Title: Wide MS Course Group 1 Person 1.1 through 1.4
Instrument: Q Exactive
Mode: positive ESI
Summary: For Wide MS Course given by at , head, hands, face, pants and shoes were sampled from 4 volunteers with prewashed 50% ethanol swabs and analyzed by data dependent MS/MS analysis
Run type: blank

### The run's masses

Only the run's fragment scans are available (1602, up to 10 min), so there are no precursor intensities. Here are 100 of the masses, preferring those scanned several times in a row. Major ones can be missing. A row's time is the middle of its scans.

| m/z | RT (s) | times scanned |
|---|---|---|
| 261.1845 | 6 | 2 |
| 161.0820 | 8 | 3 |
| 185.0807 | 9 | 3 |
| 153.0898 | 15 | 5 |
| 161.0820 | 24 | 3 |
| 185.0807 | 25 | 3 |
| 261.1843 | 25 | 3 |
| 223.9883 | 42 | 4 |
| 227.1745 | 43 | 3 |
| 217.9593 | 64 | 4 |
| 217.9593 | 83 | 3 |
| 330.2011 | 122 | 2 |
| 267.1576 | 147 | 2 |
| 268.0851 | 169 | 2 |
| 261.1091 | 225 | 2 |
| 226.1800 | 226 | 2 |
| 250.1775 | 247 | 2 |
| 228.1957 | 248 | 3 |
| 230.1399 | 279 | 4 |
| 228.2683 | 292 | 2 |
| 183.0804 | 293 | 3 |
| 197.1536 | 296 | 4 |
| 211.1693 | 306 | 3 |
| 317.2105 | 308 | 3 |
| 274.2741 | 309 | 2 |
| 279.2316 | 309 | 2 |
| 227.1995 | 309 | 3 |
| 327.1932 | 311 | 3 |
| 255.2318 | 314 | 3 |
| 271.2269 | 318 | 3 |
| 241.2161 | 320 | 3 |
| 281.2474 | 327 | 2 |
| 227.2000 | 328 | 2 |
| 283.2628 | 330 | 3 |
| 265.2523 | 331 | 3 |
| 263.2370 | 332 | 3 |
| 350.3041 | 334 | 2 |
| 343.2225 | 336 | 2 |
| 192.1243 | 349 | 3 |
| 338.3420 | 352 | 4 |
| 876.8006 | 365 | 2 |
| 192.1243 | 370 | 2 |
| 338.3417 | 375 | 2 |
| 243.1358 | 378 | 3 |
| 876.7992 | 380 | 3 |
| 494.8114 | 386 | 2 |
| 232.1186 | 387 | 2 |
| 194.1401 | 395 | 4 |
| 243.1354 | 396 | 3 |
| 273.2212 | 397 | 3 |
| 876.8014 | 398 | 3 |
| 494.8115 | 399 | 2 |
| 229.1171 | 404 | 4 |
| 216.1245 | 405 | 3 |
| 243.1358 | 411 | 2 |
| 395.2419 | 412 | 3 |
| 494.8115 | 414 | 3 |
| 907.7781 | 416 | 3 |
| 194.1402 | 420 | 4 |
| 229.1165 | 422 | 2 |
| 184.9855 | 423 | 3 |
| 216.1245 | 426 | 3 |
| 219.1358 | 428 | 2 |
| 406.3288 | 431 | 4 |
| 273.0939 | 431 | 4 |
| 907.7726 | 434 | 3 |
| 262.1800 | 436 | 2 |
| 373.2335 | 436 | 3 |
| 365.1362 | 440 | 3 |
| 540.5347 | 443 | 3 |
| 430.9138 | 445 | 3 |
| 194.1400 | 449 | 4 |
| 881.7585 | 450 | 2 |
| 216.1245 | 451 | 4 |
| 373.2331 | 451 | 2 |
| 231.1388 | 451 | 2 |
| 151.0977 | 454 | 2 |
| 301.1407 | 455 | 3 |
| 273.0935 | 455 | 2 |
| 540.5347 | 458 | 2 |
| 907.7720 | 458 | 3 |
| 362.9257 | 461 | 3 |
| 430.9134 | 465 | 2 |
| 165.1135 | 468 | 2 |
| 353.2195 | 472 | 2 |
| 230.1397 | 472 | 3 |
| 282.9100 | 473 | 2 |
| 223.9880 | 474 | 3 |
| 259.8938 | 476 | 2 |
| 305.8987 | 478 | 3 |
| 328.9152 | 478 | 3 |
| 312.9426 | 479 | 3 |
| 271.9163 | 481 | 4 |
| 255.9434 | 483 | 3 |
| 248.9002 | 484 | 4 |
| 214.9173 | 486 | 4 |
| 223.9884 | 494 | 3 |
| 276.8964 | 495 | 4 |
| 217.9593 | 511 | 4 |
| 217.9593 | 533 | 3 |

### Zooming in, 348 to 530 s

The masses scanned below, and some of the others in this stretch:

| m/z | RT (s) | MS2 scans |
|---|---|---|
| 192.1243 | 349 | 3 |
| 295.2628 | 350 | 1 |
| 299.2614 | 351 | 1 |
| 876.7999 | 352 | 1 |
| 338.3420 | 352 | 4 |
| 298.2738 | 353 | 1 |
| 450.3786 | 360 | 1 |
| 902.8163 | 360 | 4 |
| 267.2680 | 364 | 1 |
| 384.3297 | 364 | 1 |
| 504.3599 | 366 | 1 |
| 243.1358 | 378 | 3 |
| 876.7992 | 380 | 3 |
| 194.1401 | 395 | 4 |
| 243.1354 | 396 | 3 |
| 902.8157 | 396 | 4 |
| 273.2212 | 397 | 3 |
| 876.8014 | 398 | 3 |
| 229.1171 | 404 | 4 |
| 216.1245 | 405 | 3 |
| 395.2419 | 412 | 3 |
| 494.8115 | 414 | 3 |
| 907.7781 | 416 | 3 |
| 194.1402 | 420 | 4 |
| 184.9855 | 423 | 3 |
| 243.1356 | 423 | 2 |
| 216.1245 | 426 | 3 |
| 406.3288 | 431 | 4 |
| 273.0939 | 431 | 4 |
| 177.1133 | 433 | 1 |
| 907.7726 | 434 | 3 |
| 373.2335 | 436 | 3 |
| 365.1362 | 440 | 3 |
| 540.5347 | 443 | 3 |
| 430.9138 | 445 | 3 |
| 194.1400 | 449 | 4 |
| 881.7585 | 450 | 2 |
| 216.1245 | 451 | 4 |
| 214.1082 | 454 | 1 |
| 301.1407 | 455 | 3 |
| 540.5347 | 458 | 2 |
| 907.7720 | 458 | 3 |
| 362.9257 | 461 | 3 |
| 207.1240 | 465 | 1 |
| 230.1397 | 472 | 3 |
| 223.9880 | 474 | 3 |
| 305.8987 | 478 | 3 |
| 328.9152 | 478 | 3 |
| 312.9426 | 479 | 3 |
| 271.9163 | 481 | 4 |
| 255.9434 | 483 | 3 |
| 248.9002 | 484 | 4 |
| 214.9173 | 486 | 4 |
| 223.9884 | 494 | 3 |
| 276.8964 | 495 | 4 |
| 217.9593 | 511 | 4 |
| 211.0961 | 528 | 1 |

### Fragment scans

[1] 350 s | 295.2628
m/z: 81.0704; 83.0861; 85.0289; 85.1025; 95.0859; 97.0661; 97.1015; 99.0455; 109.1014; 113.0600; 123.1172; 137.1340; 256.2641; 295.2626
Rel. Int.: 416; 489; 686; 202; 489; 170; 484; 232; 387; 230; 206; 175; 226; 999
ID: The ion is C19H35O2+.
Peak formulas, by exact mass: 295.2626: C19H35O2+ (precursor) | 123.1172: C9H15+ | 113.0600: C6H9O2+ | 109.1014: C8H13+ | 97.1015: C7H13+ | 97.0661: C6H9O+ | 95.0859: C7H11+ | 85.0289: C4H5O2+ | 83.0861: C6H11+ | 81.0704: C6H9+

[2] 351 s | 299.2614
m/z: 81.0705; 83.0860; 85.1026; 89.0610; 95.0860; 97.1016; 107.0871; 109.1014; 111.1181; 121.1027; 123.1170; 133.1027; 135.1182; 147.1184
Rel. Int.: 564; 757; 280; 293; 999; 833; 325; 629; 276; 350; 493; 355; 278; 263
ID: By mass alone: 97.1016 C7H13+, 95.0860 C7H11+, 83.0860 C6H11+, 81.0705 C6H9+.

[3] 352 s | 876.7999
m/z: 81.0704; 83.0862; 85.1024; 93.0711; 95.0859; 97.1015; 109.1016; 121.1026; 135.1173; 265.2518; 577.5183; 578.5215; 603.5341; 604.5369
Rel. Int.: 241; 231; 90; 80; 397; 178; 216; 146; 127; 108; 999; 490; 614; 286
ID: Level 3: TG 52:2 | C55H102O6 | [M+NH4]+.
Peak formulas, by exact mass: 135.1173: C10H15+ | 121.1026: C9H13+ | 109.1016: C8H13+ | 97.1015: C7H13+ | 95.0859: C7H11+ | 93.0711: C7H9+ | 85.1024: C6H13+ | 83.0862: C6H11+ | 81.0704: C6H9+

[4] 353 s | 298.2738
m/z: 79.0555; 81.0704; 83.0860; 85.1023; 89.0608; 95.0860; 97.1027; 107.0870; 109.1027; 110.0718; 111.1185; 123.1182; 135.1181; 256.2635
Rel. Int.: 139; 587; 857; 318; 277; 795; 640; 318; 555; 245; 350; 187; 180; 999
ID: Neutral losses: C2H2O to 256.2635. By mass alone: 95.0860 C7H11+, 83.0860 C6H11+, 81.0704 C6H9+.

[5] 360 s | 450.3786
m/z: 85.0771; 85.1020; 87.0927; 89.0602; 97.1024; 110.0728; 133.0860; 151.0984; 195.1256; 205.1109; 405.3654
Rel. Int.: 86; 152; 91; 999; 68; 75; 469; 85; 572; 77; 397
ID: The ion is C24H52NO6+.
Peak formulas, by exact mass: 195.1256: C11H17NO2+• | 97.1024: C7H13+ | 85.1020: C6H13+

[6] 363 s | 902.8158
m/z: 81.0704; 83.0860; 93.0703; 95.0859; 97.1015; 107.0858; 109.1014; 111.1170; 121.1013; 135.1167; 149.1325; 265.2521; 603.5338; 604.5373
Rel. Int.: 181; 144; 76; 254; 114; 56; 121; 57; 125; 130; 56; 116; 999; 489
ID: Lipid: TG 54:3 (C57H104O6, [M+NH4]+).
Peak formulas, by exact mass: 149.1325: C11H17+ | 135.1167: C10H15+ | 121.1013: C9H13+ | 111.1170: C8H15+ | 109.1014: C8H13+ | 107.0858: C8H11+ | 97.1015: C7H13+ | 95.0859: C7H11+ | 93.0703: C7H9+ | 83.0860: C6H11+ | 81.0704: C6H9+

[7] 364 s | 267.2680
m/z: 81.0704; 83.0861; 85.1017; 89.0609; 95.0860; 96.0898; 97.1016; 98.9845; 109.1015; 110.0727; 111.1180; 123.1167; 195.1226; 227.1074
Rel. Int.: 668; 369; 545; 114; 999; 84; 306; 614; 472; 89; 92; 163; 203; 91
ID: The ion is C18H35O+.
Peak formulas, by exact mass: 123.1167: C9H15+ | 111.1180: C8H15+ | 109.1015: C8H13+ | 97.1016: C7H13+ | 95.0860: C7H11+ | 85.1017: C6H13+ | 83.0861: C6H11+ | 81.0704: C6H9+

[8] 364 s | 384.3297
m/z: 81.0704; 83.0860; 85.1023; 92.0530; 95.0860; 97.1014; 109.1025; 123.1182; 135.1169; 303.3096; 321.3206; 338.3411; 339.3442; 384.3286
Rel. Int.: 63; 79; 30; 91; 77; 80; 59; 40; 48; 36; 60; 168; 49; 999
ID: By mass alone: 135.1169 C10H15+, 97.1014 C7H13+, 95.0860 C7H11+, 83.0860 C6H11+, 81.0704 C6H9+.

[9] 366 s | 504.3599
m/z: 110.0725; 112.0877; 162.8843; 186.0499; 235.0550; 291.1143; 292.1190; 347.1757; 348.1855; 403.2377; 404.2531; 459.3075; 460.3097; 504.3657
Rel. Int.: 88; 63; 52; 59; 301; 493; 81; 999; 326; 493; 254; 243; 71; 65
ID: Best ion formula, uncertain: C30H51NO3P+. This ion alone may not settle the call.

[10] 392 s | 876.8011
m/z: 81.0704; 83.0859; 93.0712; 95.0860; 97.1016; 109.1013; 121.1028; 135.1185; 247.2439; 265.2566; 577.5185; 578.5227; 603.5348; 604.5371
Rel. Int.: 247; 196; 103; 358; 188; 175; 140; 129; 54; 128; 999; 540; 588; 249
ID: [M+NH4]+ of TG 52:2, C55H102O6 (rule-based lipid annotation).
Peak formulas, by exact mass: 247.2439: C18H31+ | 109.1013: C8H13+ | 97.1016: C7H13+ | 95.0860: C7H11+ | 93.0712: C7H9+ | 83.0859: C6H11+ | 81.0704: C6H9+

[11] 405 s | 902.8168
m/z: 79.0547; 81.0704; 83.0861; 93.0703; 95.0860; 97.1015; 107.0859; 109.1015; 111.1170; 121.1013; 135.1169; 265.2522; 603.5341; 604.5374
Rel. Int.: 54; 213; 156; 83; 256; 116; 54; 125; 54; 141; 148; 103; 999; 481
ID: Lipid: TG 54:3 (C57H104O6, [M+NH4]+).
Peak formulas, by exact mass: 135.1169: C10H15+ | 121.1013: C9H13+ | 111.1170: C8H15+ | 109.1015: C8H13+ | 107.0859: C8H11+ | 97.1015: C7H13+ | 95.0860: C7H11+ | 93.0703: C7H9+ | 83.0861: C6H11+ | 81.0704: C6H9+ | 79.0547: C6H7+

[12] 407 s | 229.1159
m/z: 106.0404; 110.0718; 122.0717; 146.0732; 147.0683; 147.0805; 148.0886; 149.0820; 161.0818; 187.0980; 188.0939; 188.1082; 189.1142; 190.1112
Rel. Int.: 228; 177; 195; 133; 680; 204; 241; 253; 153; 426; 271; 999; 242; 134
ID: By mass alone: 161.0818 C7H13O4+, 122.0717 C6H8N3+, 110.0718 C5H8N3+, 106.0404 C5H4N3+. Often a marker: 110.0718 (histidine immonium); isomers are possible.

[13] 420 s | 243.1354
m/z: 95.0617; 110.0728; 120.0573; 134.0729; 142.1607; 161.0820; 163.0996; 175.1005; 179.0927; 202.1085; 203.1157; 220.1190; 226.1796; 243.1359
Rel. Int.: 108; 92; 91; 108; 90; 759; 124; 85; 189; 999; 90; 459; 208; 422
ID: The ion is C12H15N6+. This ion alone may not settle the call.
Peak formulas, by exact mass: 243.1359: C12H15N6+ (precursor) | 202.1085: C10H12N5+ loss of C2H3N | 161.0820: C8H9N4+ loss of C4H6N2 | 95.0617: C5H7N2+

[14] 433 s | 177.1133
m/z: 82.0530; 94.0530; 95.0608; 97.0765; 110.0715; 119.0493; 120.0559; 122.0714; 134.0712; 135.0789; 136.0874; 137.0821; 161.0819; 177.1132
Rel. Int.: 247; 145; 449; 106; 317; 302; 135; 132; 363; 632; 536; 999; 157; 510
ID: The ion is C9H13N4+.
Peak formulas, by exact mass: 177.1132: C9H13N4+ (precursor) | 161.0819: C8H9N4+ loss of CH4 | 137.0821: C6H9N4+ loss of C3H4 | 136.0874: C7H10N3+ loss of C2H3N | 135.0789: C7H9N3+• | 134.0712: C7H8N3+ loss of C2H5N | 122.0714: C6H8N3+ loss of C3H5N | 120.0559: C6H6N3+ loss of C3H7N | 110.0715: C5H8N3+ loss of C4H5N | 97.0765: C5H9N2+ loss of C4H4N2 | 95.0608: C5H7N2+ loss of C4H6N2 | 94.0530: C5H6N2+•

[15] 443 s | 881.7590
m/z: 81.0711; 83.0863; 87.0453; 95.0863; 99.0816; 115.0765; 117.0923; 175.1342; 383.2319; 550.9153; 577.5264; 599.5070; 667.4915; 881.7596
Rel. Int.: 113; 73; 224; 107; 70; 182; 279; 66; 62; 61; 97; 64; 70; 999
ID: Ion C57H101O6+, likely [M+H]+ of C57H100O6; structure open. A better scan would help confirm this.
Peak formulas, by exact mass: 881.7596: C57H101O6+ (precursor) | 599.5070: C39H67O4+ | 175.1342: C9H19O3+ | 117.0923: C6H13O2+ | 115.0765: C6H11O2+ | 99.0816: C6H11O+ | 95.0863: C7H11+ | 87.0453: C4H7O2+ | 83.0863: C6H11+ | 81.0711: C6H9+

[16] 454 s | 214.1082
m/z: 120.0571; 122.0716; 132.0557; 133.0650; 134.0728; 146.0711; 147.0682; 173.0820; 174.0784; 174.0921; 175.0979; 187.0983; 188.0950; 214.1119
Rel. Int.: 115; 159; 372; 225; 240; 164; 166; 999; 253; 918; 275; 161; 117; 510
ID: Neutral losses: HCN to 187.0983. By mass alone: 174.0784 C8H8N5+, 173.0820 C8H13O4+, 132.0557 C7H6N3+, 122.0716 C6H8N3+.

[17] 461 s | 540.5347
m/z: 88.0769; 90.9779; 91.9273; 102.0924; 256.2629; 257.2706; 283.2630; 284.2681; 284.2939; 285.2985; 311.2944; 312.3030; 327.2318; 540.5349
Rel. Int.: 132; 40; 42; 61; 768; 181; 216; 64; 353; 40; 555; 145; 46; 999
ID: Best ion formula, uncertain: C34H70NO3+. The call may need more than this one scan.

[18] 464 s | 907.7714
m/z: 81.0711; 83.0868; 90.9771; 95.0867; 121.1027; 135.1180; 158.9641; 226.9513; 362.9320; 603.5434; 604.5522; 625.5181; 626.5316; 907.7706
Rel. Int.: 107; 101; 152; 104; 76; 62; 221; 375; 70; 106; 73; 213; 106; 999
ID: The ion is C57H104NaO6+. A better scan would help confirm this.

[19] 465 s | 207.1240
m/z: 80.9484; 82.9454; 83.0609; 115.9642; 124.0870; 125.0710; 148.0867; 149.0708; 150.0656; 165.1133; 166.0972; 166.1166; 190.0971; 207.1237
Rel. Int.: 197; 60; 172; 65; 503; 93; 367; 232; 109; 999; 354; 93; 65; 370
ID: The ion is C10H15N4O+.
Peak formulas, by exact mass: 207.1237: C10H15N4O+ (precursor) | 166.0972: C8H12N3O+ loss of C2H3N | 165.1133: C8H13N4+ loss of C2H2O | 149.0708: C8H9N2O+ loss of C2H6N2 | 148.0867: C8H10N3+ loss of C2H5NO | 125.0710: C6H9N2O+ loss of C4H6N2 | 124.0870: C6H10N3+ loss of C4H5NO | 83.0609: C4H7N2+

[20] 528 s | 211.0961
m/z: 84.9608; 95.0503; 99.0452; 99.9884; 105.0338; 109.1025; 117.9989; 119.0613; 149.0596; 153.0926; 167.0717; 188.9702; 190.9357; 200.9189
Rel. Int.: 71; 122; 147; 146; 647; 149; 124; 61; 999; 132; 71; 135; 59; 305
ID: Ion C11H15O4+, likely [M+H]+ of C11H14O4; structure open. Likely class: Benzene and substituted derivatives.
Candidates for C11H14O4 [M+H]+, with the chance of each: 56% 2-(2-Hydroxyethoxy)ethyl benzoate, O=C(OCCOCCO)c1ccccc1 | 44% none of these
Peak formulas, by exact mass: 167.0717: C9H11O3+ loss of C2H4O | 149.0596: C9H9O2+ loss of C2H6O2 | 109.1025: C8H13+ | 105.0338: C7H5O+ | 99.0452: C5H7O2+ | 95.0503: C6H7O+

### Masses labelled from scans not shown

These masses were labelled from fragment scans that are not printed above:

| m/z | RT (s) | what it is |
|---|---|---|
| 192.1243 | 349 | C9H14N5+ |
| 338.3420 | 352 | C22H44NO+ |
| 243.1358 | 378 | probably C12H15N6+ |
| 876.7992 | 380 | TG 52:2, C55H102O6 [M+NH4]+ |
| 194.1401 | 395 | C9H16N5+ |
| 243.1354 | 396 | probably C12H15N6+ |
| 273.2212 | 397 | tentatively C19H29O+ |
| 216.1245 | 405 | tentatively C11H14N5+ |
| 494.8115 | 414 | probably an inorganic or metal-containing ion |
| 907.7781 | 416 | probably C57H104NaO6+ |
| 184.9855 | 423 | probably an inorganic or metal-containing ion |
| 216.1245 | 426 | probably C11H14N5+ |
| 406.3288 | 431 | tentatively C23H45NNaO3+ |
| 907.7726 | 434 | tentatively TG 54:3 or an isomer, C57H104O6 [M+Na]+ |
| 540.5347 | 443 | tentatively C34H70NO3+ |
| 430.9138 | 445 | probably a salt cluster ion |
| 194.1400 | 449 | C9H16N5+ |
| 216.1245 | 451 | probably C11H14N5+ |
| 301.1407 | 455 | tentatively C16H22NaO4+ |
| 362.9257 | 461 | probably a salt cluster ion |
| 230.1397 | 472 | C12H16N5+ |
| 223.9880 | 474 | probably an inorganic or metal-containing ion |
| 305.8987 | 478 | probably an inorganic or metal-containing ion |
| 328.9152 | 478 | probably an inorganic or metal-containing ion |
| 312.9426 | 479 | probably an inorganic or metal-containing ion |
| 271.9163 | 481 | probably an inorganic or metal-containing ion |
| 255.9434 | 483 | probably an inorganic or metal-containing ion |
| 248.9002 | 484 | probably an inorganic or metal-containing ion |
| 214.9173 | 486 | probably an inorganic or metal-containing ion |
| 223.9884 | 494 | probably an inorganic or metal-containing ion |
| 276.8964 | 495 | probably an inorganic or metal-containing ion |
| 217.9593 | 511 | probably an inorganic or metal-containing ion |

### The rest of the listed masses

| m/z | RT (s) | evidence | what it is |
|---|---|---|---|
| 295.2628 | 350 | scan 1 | C19H35O2+ |
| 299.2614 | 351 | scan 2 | not assigned |
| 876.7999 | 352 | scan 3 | TG 52:2, C55H102O6 [M+NH4]+ |
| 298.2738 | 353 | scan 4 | not assigned |
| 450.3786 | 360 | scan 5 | C24H52NO6+ |
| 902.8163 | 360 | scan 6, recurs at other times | TG 54:3, C57H104O6 [M+NH4]+ (perhaps background, or a peak's tail) |
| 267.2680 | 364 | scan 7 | C18H35O+ |
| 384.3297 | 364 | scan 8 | not assigned |
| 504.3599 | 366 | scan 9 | tentatively C30H51NO3P+ |
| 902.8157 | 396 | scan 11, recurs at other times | TG 54:3, C57H104O6 [M+NH4]+ (perhaps background, or a peak's tail) |
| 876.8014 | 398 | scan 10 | TG 52:2, C55H102O6 [M+NH4]+ |
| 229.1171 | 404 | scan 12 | not assigned |
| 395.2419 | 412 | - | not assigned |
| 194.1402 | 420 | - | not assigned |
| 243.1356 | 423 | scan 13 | probably C12H15N6+ |
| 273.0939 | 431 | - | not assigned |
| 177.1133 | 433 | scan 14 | C9H13N4+ |
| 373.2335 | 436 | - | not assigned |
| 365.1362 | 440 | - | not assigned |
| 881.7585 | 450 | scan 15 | probably C57H100O6 [M+H]+ |
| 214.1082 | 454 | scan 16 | not assigned |
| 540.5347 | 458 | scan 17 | tentatively C34H70NO3+ |
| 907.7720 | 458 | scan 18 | probably C57H104NaO6+ |
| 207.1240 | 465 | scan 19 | C10H15N4O+ |
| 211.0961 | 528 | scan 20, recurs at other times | probably C11H14O4 [M+H]+ (perhaps background, or a peak's tail) |